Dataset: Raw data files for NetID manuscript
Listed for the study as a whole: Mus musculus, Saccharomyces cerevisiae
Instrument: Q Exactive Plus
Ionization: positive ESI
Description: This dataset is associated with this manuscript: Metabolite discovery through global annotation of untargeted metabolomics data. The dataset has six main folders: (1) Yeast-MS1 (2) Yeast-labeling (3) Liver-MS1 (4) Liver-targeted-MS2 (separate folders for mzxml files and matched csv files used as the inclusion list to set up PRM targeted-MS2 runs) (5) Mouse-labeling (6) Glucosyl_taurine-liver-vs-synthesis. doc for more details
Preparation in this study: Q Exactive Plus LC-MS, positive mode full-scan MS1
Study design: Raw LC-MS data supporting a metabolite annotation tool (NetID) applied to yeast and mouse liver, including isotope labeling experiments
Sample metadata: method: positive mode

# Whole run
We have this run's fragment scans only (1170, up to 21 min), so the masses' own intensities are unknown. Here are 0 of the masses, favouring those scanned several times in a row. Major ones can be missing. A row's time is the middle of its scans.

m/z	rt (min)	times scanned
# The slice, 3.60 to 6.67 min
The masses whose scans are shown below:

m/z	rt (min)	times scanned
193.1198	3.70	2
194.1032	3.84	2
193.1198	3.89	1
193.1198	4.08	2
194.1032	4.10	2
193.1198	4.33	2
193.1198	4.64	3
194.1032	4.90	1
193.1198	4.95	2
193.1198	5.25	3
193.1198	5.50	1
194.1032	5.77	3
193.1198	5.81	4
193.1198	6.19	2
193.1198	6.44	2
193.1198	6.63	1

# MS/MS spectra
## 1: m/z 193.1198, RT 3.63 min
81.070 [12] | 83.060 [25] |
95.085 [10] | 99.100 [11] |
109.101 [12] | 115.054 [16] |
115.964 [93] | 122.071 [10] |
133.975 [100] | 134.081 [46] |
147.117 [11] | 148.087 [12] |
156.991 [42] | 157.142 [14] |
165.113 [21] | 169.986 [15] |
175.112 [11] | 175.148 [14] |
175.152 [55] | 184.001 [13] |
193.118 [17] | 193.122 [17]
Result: Ion formula probably C12H17O2+. Much of the strong signal is not assigned to this ion.

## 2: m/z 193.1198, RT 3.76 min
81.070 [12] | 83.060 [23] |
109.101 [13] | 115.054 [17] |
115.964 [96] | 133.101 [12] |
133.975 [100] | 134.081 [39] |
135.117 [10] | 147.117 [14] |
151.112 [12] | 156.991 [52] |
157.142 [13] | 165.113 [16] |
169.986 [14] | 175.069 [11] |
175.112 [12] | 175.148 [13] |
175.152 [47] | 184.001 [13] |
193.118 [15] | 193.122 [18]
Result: Ion formula probably C12H17O2+.

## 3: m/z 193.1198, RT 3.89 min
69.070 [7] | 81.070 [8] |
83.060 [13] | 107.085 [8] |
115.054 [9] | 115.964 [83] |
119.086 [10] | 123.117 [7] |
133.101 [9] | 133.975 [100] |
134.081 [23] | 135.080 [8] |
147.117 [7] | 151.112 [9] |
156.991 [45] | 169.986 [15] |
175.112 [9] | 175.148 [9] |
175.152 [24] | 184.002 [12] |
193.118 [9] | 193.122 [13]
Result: Ion formula probably C12H17O2+. Much of the strong signal is not assigned to this ion.

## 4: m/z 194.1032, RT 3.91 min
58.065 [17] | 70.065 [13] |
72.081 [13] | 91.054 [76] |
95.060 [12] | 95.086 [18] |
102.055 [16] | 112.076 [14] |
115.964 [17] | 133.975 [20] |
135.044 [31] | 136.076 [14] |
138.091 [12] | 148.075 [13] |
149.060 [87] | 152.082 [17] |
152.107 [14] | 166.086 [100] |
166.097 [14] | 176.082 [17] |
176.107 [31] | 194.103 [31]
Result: Ion formula probably C8H12N5O+. This spectrum alone may not be enough to confirm it. (p = 0.57).
Annotated peaks: 58.065 C3H8N+ (C5H4N4O lost) | 70.065 C4H8N+ (C4H4N4O lost) | 72.081 C4H10N+ (C4H2N4O lost) | 95.060 C5H7N2+ (C3H5N3O lost) | 112.076 C6H10NO+ (C2H2N4 lost) | 152.082 C7H10N3O+ (CH2N2 lost) | 194.103 precursor

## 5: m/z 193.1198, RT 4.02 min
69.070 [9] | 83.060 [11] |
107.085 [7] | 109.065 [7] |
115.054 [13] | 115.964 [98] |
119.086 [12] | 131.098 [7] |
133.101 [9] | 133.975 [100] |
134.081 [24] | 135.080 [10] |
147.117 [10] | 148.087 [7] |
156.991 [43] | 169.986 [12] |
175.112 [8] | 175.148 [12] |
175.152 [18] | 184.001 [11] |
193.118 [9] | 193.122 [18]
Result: Ion formula probably C12H17O2+. Much of the strong signal is not assigned to this ion.

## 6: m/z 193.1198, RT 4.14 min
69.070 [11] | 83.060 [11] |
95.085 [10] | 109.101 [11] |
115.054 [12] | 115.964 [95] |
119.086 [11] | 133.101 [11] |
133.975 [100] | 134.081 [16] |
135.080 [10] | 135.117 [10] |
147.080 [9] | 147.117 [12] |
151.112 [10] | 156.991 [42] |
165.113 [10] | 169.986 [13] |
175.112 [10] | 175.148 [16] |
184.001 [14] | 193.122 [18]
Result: Ion formula probably C12H17O2+. Much of the strong signal is not assigned to this ion.

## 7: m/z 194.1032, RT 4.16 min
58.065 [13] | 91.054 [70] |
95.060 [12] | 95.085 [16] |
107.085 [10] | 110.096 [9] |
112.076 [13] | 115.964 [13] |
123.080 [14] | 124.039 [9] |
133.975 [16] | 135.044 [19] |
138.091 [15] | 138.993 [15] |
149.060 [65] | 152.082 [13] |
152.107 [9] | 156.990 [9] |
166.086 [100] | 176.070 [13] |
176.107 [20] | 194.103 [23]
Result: Ion formula probably C8H12N5O+. This spectrum alone may not be enough to confirm it. (p = 0.53).
Annotated peaks: 58.065 C3H8N+ (C5H4N4O lost) | 95.060 C5H7N2+ (C3H5N3O lost) | 112.076 C6H10NO+ (C2H2N4 lost) | 152.082 C7H10N3O+ (CH2N2 lost) | 194.103 precursor

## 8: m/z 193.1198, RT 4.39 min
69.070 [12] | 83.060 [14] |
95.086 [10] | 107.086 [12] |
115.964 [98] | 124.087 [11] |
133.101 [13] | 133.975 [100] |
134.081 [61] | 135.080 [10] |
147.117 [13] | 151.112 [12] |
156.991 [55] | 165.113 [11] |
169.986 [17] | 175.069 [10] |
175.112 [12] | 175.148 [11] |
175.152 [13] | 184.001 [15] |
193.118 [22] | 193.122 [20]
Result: Ion formula probably C12H17O2+.

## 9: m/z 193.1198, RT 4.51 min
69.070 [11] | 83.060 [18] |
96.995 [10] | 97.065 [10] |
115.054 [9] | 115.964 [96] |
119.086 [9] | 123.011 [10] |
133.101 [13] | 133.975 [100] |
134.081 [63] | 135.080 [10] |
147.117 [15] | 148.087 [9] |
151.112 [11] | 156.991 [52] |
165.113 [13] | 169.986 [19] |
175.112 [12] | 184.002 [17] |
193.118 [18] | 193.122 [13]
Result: Ion formula probably C12H17O2+.

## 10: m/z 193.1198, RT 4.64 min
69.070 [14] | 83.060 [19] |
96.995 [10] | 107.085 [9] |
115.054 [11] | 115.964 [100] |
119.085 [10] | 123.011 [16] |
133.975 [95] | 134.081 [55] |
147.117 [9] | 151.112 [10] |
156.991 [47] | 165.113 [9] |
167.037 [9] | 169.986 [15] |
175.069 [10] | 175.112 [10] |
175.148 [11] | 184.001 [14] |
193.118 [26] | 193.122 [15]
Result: Ion formula probably C12H17O2+. Much of the strong signal is not assigned to this ion.

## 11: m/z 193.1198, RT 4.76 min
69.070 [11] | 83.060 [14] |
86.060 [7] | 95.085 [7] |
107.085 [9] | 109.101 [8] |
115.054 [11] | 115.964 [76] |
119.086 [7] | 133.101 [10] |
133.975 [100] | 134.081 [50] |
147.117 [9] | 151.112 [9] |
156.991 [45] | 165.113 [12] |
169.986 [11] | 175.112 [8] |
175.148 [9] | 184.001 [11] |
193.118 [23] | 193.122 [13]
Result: Ion formula probably C12H17O2+. Much of the strong signal is not assigned to this ion.

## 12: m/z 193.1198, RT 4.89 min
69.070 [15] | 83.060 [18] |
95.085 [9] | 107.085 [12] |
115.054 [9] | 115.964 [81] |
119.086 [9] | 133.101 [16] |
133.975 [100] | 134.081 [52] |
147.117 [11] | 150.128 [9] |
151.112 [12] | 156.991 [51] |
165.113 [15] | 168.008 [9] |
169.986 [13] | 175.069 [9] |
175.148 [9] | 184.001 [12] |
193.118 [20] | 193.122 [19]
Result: Ion formula probably C12H17O2+.

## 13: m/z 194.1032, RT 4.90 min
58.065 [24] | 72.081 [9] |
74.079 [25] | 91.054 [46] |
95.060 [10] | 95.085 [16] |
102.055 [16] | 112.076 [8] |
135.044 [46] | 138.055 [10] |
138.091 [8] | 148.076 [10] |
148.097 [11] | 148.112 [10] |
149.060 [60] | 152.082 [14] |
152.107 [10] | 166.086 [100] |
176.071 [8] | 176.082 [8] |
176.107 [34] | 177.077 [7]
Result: Ion formula probably C8H12N5O+. This spectrum alone may not be enough to confirm it. (p = 0.53).
Annotated peaks: 58.065 C3H8N+ (C5H4N4O lost) | 72.081 C4H10N+ (C4H2N4O lost) | 95.060 C5H7N2+ (C3H5N3O lost) | 112.076 C6H10NO+ (C2H2N4 lost) | 152.082 C7H10N3O+ (CH2N2 lost) | 177.077 C8H9N4O+ (NH3 lost)

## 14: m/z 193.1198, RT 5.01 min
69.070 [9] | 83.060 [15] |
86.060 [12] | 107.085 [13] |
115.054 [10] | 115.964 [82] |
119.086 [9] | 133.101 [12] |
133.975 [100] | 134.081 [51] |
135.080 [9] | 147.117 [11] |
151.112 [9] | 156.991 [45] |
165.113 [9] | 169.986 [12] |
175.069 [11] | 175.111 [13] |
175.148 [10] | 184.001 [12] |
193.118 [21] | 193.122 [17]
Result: Ion formula probably C12H17O2+. Much of the strong signal is not assigned to this ion.

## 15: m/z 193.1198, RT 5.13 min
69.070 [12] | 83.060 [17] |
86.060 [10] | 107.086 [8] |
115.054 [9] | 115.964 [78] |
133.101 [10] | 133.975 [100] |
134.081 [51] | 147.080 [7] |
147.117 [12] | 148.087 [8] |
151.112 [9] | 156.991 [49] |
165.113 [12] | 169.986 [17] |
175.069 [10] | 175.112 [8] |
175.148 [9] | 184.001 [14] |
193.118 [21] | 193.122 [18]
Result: Ion formula probably C12H17O2+. Much of the strong signal is not assigned to this ion.

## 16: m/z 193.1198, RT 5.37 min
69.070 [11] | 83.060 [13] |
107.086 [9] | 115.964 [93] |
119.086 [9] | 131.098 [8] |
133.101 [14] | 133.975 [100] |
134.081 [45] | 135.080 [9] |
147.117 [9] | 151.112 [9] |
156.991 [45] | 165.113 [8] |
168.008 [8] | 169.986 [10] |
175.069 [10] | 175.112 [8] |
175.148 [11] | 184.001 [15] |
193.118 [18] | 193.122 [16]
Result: Ion formula probably C12H17O2+. Much of the strong signal is not assigned to this ion.

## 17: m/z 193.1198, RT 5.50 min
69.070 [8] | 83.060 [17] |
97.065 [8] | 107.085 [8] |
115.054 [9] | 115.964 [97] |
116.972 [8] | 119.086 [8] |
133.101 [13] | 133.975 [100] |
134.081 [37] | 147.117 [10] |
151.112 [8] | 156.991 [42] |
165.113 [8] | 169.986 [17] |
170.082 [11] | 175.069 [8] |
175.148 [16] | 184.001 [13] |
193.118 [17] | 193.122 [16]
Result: Ion formula probably C12H17O2+. Much of the strong signal is not assigned to this ion.

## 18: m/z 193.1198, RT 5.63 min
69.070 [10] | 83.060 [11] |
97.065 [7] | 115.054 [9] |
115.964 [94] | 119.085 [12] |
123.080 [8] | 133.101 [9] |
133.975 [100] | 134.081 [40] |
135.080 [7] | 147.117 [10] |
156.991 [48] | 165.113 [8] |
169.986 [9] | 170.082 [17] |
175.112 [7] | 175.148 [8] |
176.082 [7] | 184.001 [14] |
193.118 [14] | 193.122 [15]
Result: Ion formula probably C12H17O2+. Much of the strong signal is not assigned to this ion.

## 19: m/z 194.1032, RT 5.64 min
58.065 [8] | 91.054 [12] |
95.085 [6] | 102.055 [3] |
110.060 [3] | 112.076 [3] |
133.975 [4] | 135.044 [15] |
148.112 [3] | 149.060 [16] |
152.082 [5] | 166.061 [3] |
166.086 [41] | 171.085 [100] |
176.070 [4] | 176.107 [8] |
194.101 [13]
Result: Ion formula probably C8H12N5O+. This spectrum alone may not be enough to confirm it.

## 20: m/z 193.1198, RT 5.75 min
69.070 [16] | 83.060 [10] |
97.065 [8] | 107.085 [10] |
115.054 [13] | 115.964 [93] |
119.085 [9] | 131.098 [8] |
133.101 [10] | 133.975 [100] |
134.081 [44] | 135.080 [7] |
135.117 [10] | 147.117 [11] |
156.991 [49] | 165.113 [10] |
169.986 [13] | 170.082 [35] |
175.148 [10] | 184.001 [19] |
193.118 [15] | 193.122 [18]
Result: Ion formula probably C12H17O2+. Much of the strong signal is not assigned to this ion.

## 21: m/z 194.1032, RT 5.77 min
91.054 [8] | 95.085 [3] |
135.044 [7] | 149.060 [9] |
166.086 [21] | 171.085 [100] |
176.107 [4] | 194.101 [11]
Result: Ion formula probably C8H12N5O+. This spectrum alone may not be enough to confirm it.

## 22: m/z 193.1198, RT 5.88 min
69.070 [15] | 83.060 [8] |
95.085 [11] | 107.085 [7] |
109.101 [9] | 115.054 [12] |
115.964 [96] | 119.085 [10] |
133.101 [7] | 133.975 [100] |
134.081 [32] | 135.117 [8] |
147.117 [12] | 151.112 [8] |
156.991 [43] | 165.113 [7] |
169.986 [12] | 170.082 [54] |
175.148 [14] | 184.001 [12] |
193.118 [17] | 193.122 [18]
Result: Ion formula probably C12H17O2+. Much of the strong signal is not assigned to this ion.

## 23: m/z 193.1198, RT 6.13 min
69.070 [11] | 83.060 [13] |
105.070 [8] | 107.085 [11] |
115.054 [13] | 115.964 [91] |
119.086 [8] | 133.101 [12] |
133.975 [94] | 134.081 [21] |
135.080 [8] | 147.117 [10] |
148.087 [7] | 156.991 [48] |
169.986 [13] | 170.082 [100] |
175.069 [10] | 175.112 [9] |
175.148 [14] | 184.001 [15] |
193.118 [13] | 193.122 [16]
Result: Ion formula probably C12H17O2+. Much of the strong signal is not assigned to this ion.

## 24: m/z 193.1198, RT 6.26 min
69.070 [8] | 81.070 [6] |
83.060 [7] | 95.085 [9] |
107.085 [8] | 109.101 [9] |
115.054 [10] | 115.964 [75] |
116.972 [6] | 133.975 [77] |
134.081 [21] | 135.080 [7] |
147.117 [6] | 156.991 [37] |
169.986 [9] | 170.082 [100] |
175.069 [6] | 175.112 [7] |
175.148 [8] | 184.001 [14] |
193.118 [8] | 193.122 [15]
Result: Ion formula probably C12H17O2+. Much of the strong signal is not assigned to this ion.

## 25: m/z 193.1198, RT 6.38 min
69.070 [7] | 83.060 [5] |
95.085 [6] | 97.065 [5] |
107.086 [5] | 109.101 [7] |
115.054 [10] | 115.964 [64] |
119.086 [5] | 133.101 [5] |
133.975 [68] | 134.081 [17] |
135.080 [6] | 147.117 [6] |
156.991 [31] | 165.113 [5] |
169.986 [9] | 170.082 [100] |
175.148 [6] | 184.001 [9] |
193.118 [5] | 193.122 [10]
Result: Ion formula probably C12H17O2+. Much of the strong signal is not assigned to this ion.

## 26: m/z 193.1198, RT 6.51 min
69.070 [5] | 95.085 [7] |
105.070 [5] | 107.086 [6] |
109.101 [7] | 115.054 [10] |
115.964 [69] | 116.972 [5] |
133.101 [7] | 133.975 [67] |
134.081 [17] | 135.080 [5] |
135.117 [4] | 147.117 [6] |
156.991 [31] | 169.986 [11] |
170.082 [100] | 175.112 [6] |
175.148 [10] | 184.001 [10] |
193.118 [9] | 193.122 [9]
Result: Ion formula probably C12H17O2+. Much of the strong signal is not assigned to this ion.

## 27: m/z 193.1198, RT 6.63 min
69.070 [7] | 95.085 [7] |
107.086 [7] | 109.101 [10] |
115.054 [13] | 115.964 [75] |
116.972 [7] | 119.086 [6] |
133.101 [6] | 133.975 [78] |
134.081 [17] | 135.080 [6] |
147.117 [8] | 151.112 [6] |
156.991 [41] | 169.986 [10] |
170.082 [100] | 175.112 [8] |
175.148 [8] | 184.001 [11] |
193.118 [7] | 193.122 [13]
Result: Ion formula probably C12H17O2+. Much of the strong signal is not assigned to this ion.

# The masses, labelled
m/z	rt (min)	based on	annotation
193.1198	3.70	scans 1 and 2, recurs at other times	tentatively C12H17O2+ (the spectrum may be mixed) (perhaps background, or a peak's tail)
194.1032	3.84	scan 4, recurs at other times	tentatively C8H12N5O+ (perhaps background, or a peak's tail)
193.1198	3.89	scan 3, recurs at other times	tentatively C12H17O2+ (the spectrum may be mixed) (perhaps background, or a peak's tail)
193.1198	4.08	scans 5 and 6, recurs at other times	tentatively C12H17O2+ (the spectrum may be mixed) (perhaps background, or a peak's tail)
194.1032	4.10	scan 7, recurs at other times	tentatively C8H12N5O+ (perhaps background, or a peak's tail)
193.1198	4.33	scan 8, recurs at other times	tentatively C12H17O2+ (perhaps background, or a peak's tail)
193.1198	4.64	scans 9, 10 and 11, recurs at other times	tentatively C12H17O2+ (perhaps background, or a peak's tail)
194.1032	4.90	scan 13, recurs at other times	tentatively C8H12N5O+ (perhaps background, or a peak's tail)
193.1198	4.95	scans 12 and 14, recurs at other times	tentatively C12H17O2+ (perhaps background, or a peak's tail)
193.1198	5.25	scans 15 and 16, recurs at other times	tentatively C12H17O2+ (the spectrum may be mixed) (perhaps background, or a peak's tail)
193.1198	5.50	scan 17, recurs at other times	tentatively C12H17O2+ (the spectrum may be mixed) (perhaps background, or a peak's tail)
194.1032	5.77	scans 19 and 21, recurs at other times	tentatively C8H12N5O+ (perhaps background, or a peak's tail)
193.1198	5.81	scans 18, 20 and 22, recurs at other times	tentatively C12H17O2+ (the spectrum may be mixed) (perhaps background, or a peak's tail)
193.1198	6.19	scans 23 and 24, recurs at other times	tentatively C12H17O2+ (the spectrum may be mixed) (perhaps background, or a peak's tail)
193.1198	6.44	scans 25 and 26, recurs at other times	tentatively C12H17O2+ (the spectrum may be mixed) (perhaps background, or a peak's tail)
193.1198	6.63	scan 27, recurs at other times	tentatively C12H17O2+ (the spectrum may be mixed) (perhaps background, or a peak's tail)